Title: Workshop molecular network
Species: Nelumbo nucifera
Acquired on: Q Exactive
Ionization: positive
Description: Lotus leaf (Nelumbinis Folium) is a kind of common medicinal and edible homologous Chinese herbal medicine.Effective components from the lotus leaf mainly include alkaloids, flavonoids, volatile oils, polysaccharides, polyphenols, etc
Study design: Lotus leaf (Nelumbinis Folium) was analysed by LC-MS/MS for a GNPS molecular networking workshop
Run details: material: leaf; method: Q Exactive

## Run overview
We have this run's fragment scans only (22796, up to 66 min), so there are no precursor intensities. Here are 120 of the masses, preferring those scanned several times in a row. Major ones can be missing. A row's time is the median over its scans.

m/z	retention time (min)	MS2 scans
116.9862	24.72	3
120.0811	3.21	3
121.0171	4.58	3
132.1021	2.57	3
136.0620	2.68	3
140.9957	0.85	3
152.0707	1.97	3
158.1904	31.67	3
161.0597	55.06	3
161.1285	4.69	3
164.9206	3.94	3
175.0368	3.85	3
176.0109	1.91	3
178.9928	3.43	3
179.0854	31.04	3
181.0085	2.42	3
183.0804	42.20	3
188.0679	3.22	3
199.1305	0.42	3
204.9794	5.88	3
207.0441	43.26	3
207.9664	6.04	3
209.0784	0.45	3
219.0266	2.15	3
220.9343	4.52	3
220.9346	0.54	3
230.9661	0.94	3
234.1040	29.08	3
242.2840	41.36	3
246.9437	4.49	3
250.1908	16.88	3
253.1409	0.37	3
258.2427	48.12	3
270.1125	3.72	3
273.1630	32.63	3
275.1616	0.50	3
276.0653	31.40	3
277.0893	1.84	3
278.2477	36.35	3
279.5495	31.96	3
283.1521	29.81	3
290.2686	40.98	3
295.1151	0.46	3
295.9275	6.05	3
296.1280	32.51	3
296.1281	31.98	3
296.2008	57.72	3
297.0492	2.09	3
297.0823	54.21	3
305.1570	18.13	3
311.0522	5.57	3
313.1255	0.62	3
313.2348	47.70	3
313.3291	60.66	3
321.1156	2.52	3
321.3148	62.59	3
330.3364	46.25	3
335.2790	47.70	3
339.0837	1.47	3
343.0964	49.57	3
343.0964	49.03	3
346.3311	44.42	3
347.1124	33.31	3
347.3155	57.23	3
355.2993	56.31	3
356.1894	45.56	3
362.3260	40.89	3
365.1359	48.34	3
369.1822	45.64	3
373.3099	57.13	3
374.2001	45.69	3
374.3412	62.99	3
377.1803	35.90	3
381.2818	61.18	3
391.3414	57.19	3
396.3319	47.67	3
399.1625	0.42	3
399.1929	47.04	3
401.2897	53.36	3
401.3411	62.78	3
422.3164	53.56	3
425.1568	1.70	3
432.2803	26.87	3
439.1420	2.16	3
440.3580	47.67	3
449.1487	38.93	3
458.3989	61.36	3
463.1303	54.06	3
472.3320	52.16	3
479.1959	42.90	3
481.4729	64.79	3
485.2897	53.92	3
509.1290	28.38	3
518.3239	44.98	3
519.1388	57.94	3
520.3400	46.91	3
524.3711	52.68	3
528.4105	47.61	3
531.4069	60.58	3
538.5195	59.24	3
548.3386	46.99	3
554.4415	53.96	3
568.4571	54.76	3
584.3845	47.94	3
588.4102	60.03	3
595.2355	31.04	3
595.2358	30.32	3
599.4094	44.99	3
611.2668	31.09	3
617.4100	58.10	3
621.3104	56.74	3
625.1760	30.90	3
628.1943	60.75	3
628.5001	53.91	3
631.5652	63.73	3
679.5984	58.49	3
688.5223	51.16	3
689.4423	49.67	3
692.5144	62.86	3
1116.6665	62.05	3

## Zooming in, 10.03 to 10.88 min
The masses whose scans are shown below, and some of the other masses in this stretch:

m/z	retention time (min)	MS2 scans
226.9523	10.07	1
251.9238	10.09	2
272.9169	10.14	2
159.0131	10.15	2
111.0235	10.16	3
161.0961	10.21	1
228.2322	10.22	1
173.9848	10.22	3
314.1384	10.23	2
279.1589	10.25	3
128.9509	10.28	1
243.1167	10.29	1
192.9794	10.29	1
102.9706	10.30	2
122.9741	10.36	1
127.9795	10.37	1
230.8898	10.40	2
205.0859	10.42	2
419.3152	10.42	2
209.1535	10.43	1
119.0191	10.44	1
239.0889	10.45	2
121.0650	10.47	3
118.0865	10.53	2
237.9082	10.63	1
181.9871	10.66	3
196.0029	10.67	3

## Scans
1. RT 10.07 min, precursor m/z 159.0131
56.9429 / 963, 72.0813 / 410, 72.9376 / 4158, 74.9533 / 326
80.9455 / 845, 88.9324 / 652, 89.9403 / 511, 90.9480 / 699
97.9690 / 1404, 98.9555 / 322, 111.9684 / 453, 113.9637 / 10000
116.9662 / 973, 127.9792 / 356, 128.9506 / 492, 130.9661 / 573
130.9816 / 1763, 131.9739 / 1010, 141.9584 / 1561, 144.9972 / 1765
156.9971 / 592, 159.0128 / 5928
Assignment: Reads as inorganic or metal-containing ion.

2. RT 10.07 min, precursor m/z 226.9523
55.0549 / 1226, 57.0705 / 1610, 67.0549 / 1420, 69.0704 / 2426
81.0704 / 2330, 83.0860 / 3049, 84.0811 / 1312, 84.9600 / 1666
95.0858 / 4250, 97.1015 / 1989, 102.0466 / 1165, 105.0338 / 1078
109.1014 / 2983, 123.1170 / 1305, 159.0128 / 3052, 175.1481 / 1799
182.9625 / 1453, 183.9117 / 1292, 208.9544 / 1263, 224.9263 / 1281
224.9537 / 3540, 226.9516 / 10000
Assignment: Mass differences fit CO2 to 182.9625. No formula scored well. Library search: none.

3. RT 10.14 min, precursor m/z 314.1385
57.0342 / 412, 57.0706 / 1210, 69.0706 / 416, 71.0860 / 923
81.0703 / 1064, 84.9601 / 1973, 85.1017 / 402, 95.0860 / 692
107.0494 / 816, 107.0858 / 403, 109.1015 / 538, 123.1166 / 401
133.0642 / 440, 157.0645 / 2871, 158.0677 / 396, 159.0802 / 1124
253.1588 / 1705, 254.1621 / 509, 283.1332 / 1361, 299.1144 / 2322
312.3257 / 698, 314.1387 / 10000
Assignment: Ion formula probably C18H20NO4+.
Annotated peaks: 57.0342 C3H5O+ | 57.0706 C4H9+ | 69.0706 C5H9+ | 71.0860 C5H11+ | 81.0703 C6H9+ | 85.1017 C6H13+ | 95.0860 C7H11+ | 107.0494 C7H7O+ | 107.0858 C8H11+ | 109.1015 C8H13+ | 123.1166 C9H15+ | 133.0642 C9H9O+ | 157.0645 C11H9O+ | 159.0802 C11H11O+ | 314.1387 C18H20NO4+ (precursor)

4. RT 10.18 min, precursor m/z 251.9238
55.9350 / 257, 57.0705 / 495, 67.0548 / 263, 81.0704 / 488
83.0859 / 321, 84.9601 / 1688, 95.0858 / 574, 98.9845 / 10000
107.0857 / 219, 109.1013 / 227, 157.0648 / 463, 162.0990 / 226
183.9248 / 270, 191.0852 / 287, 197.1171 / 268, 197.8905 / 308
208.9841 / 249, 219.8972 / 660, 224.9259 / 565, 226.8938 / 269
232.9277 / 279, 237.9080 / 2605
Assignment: Reads as inorganic or metal-containing ion.

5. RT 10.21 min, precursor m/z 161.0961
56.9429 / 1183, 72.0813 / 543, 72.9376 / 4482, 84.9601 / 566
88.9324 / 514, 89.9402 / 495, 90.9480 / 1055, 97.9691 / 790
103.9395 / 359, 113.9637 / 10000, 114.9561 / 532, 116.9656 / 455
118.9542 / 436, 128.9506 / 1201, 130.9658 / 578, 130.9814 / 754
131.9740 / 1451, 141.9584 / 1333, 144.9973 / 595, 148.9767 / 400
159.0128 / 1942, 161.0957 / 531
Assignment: Reads as inorganic or metal-containing ion.

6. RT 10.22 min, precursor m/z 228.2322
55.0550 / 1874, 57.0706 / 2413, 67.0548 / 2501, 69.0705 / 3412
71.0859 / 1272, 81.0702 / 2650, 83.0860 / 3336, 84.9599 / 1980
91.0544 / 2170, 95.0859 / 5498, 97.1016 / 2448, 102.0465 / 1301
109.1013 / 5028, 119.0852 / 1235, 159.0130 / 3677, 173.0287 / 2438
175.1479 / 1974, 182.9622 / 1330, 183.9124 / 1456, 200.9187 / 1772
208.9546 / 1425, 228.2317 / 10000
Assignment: Ion formula probably C14H30NO+.
Annotated peaks: 55.0550 C4H7+ | 57.0706 C4H9+ | 67.0548 C5H7+ | 69.0705 C5H9+ | 71.0859 C5H11+ | 81.0702 C6H9+ | 83.0860 C6H11+ | 95.0859 C7H11+ | 97.1016 C7H13+ | 109.1013 C8H13+ | 228.2317 C14H30NO+ (precursor)

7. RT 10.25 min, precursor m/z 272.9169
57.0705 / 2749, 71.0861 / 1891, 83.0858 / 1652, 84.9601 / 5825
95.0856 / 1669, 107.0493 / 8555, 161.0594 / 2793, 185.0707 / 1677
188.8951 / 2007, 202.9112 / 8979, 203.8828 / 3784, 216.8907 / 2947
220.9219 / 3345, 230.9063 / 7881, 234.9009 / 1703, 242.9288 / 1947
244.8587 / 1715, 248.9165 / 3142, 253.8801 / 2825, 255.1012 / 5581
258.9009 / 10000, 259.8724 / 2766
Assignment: Reads as inorganic or metal-containing ion.

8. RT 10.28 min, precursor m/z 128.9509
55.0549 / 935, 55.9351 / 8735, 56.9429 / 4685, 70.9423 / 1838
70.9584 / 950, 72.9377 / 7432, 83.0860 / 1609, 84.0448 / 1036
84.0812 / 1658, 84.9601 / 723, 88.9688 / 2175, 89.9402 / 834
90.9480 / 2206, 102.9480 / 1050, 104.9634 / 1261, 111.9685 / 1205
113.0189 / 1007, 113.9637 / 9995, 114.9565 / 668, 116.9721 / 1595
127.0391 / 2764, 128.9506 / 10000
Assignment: Reads as inorganic or metal-containing ion.

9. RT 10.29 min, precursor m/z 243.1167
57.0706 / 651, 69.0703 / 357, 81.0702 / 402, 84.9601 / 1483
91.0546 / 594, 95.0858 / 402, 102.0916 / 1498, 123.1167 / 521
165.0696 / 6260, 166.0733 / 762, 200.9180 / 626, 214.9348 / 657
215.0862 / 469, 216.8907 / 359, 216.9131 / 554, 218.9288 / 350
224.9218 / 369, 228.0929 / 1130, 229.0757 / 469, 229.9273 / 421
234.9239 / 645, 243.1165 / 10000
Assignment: Tentatively Triphenylmethanol, OC(c1ccccc1)(c1ccccc1)c1ccccc1 (C19H16O, [M+H-H2O]+).
Annotated peaks: 91.0546 C7H7+ | 165.0696 C13H9+ loss of C6H6 | 215.0862 C17H11+ loss of C2H4 | 228.0929 C18H12+• | 243.1165 C19H15+ (precursor)
Possible structures (probability): Triphenylmethanol, OC(c1ccccc1)(c1ccccc1)c1ccccc1 as [M+H-H2O]+ (0.56) | 9-phenyl-9H-fluorene, c1ccc(C2c3ccccc3-c3ccccc32)cc1 as [M+H]+ (0.03) | something else (0.41)

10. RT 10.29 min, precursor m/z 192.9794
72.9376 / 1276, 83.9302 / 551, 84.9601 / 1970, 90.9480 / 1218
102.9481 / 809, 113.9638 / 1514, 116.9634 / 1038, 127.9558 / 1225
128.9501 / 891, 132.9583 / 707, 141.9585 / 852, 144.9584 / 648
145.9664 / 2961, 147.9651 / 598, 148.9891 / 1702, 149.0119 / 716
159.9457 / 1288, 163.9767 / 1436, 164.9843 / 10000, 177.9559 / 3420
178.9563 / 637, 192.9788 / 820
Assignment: Reads as inorganic or metal-containing ion.

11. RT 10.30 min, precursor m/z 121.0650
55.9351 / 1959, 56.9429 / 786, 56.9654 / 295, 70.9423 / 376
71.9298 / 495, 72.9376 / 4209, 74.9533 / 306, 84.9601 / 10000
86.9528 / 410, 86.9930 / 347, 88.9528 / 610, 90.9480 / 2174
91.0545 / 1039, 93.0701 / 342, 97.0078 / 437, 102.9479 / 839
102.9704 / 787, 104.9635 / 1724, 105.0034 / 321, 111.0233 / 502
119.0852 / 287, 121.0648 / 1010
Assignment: Ion formula probably C8H9O+. This spectrum alone may not be enough to confirm it. Some main peaks are unassigned, so the spectrum may be mixed.

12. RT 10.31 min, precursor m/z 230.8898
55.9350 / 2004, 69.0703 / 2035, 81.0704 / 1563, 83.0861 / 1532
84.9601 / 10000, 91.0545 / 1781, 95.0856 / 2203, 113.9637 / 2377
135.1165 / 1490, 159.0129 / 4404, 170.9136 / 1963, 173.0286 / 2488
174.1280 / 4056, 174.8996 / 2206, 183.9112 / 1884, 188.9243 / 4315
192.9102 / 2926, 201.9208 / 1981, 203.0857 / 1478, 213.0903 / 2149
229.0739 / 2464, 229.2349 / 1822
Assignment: No formula scored well. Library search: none.

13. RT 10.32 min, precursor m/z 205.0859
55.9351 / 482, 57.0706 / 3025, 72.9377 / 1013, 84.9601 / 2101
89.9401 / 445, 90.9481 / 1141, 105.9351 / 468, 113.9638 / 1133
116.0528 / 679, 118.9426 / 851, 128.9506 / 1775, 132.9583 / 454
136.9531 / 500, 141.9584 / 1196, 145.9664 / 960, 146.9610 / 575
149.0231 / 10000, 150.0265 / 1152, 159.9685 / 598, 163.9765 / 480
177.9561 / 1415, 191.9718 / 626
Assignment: Composition C12H13O3+; not identified further.
Annotated peaks: 57.0706 C4H9+ | 149.0231 C8H5O3+ loss of C4H8
Possible structures for C12H14O4 [M+H-H2O]+ (probability): Monobutyl phthalate, CCCCOC(=O)c1ccccc1C(=O)O (0.25) | something else (0.75)

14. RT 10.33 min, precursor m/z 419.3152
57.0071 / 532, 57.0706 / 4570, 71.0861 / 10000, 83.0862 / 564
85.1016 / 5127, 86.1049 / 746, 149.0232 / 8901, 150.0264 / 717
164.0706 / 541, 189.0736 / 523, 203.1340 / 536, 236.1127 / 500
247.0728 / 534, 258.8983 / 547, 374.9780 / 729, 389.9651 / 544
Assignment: C26H43O4+; most likely C26H42O4 as [M+H]+. No structure assigned. Likely class: Benzene and substituted derivatives.
Annotated peaks: 57.0706 C4H9+ | 71.0861 C5H11+ | 83.0862 C6H11+ | 85.1016 C6H13+ | 149.0232 C8H5O3+

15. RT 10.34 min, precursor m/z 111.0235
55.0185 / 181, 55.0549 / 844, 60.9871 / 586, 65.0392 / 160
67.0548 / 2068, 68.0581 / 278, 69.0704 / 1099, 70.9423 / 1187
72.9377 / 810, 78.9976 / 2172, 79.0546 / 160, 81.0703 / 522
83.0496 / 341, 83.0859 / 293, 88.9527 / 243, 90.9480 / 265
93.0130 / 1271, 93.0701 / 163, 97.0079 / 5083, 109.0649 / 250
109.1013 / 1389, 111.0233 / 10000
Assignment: Mass differences fit H2O to 93.0130, CH4O to 78.9976. No formula scored well. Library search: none.

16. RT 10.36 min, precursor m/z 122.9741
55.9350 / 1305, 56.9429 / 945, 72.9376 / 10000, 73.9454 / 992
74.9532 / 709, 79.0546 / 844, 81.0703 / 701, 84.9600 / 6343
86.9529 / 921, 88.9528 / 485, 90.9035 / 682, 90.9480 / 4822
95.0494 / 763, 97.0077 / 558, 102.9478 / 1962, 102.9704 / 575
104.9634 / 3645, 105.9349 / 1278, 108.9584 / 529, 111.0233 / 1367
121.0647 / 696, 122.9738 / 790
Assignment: Reads as inorganic or metal-containing ion.

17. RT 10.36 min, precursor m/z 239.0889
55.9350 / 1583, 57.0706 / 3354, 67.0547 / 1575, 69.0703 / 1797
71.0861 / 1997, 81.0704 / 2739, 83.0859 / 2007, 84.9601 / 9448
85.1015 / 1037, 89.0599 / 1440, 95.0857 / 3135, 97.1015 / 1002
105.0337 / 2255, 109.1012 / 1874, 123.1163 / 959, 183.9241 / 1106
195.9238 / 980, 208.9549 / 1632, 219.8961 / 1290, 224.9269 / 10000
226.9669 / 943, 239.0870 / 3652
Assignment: Small ions: 109.1012 C8H13+, 97.1015 C7H13+, 95.0857 C7H11+, 89.0599 C4H9O2+, 85.1015 C6H13+, 83.0859 C6H11+, 81.0704 C6H9+, 71.0861 C5H11+, 69.0703 C5H9+, 67.0547 C5H7+. No formula scored well. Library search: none.

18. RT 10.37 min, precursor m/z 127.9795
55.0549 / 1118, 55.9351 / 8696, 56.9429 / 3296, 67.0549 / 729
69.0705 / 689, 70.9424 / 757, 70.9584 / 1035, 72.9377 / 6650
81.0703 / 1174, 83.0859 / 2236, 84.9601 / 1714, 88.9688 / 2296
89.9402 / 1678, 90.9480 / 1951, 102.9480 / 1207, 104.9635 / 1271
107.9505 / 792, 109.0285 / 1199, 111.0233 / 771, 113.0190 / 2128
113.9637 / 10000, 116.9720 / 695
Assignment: Probably not a sample metabolite as such: iron adduct ion, FeC3H6NO+.

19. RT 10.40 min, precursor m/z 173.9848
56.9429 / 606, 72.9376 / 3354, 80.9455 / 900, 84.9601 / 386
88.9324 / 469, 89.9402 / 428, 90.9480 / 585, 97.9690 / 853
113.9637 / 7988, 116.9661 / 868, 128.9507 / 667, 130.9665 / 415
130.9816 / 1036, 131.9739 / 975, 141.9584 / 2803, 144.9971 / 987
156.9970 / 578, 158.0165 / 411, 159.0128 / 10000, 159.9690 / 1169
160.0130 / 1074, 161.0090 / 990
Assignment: Reads as inorganic or metal-containing ion.

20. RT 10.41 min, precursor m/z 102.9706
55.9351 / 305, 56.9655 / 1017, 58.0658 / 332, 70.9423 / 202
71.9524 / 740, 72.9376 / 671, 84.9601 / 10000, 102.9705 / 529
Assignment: Reads as inorganic or metal-containing ion.

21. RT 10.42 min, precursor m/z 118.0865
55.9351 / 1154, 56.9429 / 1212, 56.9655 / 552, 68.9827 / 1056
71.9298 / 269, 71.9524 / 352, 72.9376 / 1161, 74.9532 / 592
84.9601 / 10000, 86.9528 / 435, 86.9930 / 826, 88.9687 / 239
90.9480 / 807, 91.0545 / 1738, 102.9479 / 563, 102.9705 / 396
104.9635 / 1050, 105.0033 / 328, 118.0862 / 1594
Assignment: Ion formula probably C5H12NO2+. This spectrum alone may not be enough to confirm it. Some main peaks are unassigned, so the spectrum may be mixed.

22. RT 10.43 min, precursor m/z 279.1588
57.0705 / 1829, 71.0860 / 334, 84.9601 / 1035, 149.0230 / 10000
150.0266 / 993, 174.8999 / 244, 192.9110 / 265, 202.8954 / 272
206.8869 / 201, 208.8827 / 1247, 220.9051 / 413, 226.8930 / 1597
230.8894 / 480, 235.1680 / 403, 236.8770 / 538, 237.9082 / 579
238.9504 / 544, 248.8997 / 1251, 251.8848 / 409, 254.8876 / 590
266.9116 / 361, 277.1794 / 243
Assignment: C16H23O4+; most likely C16H22O4 as [M+H]+. No structure assigned. Likely class: Benzene and substituted derivatives.
Annotated peaks: 57.0705 C4H9+ | 149.0230 C8H5O3+
Possible structures for C16H22O4 [M+H]+ (probability): Octyl hydrogen phthalate, CCCCCCCCOC(=O)c1ccccc1C(=O)O (0.10) | Diisobutyl phthalate, CC(C)COC(=O)c1ccccc1C(=O)OCC(C)C (0.08) | Dibutyl phthalate, CCCCOC(=O)c1ccccc1C(=O)OCCCC (0.06) | something else (0.76)

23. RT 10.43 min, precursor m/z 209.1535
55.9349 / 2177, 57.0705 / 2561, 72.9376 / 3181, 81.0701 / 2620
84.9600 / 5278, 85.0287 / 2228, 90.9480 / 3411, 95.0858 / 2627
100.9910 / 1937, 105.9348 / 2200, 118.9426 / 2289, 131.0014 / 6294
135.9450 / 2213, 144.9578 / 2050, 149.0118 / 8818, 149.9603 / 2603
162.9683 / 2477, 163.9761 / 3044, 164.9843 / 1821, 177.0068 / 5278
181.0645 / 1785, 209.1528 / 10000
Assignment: Ion formula probably C13H21O2+. Some main peaks are unassigned, so the spectrum may be mixed.

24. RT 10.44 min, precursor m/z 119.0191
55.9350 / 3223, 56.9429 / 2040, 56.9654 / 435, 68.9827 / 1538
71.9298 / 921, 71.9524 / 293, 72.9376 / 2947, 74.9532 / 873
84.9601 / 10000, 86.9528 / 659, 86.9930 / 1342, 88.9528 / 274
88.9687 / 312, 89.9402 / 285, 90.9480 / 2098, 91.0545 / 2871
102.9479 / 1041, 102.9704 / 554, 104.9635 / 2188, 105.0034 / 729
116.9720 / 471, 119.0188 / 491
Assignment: Reads as inorganic or metal-containing ion.

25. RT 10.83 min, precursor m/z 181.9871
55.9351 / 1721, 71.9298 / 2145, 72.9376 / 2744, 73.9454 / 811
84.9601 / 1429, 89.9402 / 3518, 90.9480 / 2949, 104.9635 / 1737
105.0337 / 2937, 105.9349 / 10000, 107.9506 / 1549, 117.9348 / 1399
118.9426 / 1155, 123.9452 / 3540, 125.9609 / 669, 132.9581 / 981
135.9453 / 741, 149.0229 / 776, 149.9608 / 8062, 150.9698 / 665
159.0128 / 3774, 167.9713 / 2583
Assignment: Reads as inorganic or metal-containing ion.

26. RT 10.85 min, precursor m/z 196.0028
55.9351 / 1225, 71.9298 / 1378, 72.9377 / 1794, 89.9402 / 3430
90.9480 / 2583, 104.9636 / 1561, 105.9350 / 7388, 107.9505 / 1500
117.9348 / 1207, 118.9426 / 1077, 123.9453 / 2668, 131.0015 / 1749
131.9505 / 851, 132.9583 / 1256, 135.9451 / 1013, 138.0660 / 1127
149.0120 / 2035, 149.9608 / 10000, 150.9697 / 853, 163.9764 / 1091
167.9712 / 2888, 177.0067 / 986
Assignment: Reads as inorganic or metal-containing ion.

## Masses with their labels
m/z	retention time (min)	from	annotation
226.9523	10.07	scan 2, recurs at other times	unknown (perhaps background, or a peak's tail)
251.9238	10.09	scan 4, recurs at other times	probably an inorganic or metal-containing ion (perhaps background, or a peak's tail)
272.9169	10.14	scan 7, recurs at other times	probably an inorganic or metal-containing ion (perhaps background, or a peak's tail)
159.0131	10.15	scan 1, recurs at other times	probably an inorganic or metal-containing ion (perhaps background, or a peak's tail)
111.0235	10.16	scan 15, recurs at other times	unknown (perhaps background, or a peak's tail)
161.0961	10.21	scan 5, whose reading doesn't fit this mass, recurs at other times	unknown (perhaps background, or a peak's tail)
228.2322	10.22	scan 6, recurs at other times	tentatively C14H30NO+ (perhaps background, or a peak's tail)
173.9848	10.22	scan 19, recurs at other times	probably an inorganic or metal-containing ion (perhaps background, or a peak's tail)
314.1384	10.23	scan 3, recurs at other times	tentatively C18H20NO4+ (perhaps background, or a peak's tail)
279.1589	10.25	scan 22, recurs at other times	probably C16H22O4 [M+H]+ (perhaps background, or a peak's tail)
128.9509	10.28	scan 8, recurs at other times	probably an inorganic or metal-containing ion (perhaps background, or a peak's tail)
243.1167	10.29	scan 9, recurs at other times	tentatively Triphenylmethanol, C19H16O [M+H-H2O]+ (perhaps background, or a peak's tail)
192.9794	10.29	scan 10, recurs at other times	probably an inorganic or metal-containing ion (perhaps background, or a peak's tail)
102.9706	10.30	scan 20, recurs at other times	probably an inorganic or metal-containing ion (perhaps background, or a peak's tail)
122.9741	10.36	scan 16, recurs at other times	probably an inorganic or metal-containing ion (perhaps background, or a peak's tail)
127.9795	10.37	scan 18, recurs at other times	probably an iron adduct ion (perhaps background, or a peak's tail)
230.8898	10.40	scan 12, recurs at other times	unknown (perhaps background, or a peak's tail)
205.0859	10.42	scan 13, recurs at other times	C12H13O3+ (perhaps background, or a peak's tail)
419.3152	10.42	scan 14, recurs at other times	probably C26H42O4 [M+H]+ (perhaps background, or a peak's tail)
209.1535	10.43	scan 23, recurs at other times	tentatively C13H21O2+ (the spectrum may be mixed) (perhaps background, or a peak's tail)
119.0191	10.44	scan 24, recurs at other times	probably an inorganic or metal-containing ion (perhaps background, or a peak's tail)
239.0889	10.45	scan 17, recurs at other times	unknown (perhaps background, or a peak's tail)
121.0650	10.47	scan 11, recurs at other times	tentatively C8H9O+ (the spectrum may be mixed) (perhaps background, or a peak's tail)
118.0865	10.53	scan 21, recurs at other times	tentatively C5H12NO2+ (the spectrum may be mixed) (perhaps background, or a peak's tail)
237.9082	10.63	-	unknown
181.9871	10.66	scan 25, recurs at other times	probably an inorganic or metal-containing ion (perhaps background, or a peak's tail)
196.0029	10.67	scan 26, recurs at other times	probably an inorganic or metal-containing ion (perhaps background, or a peak's tail)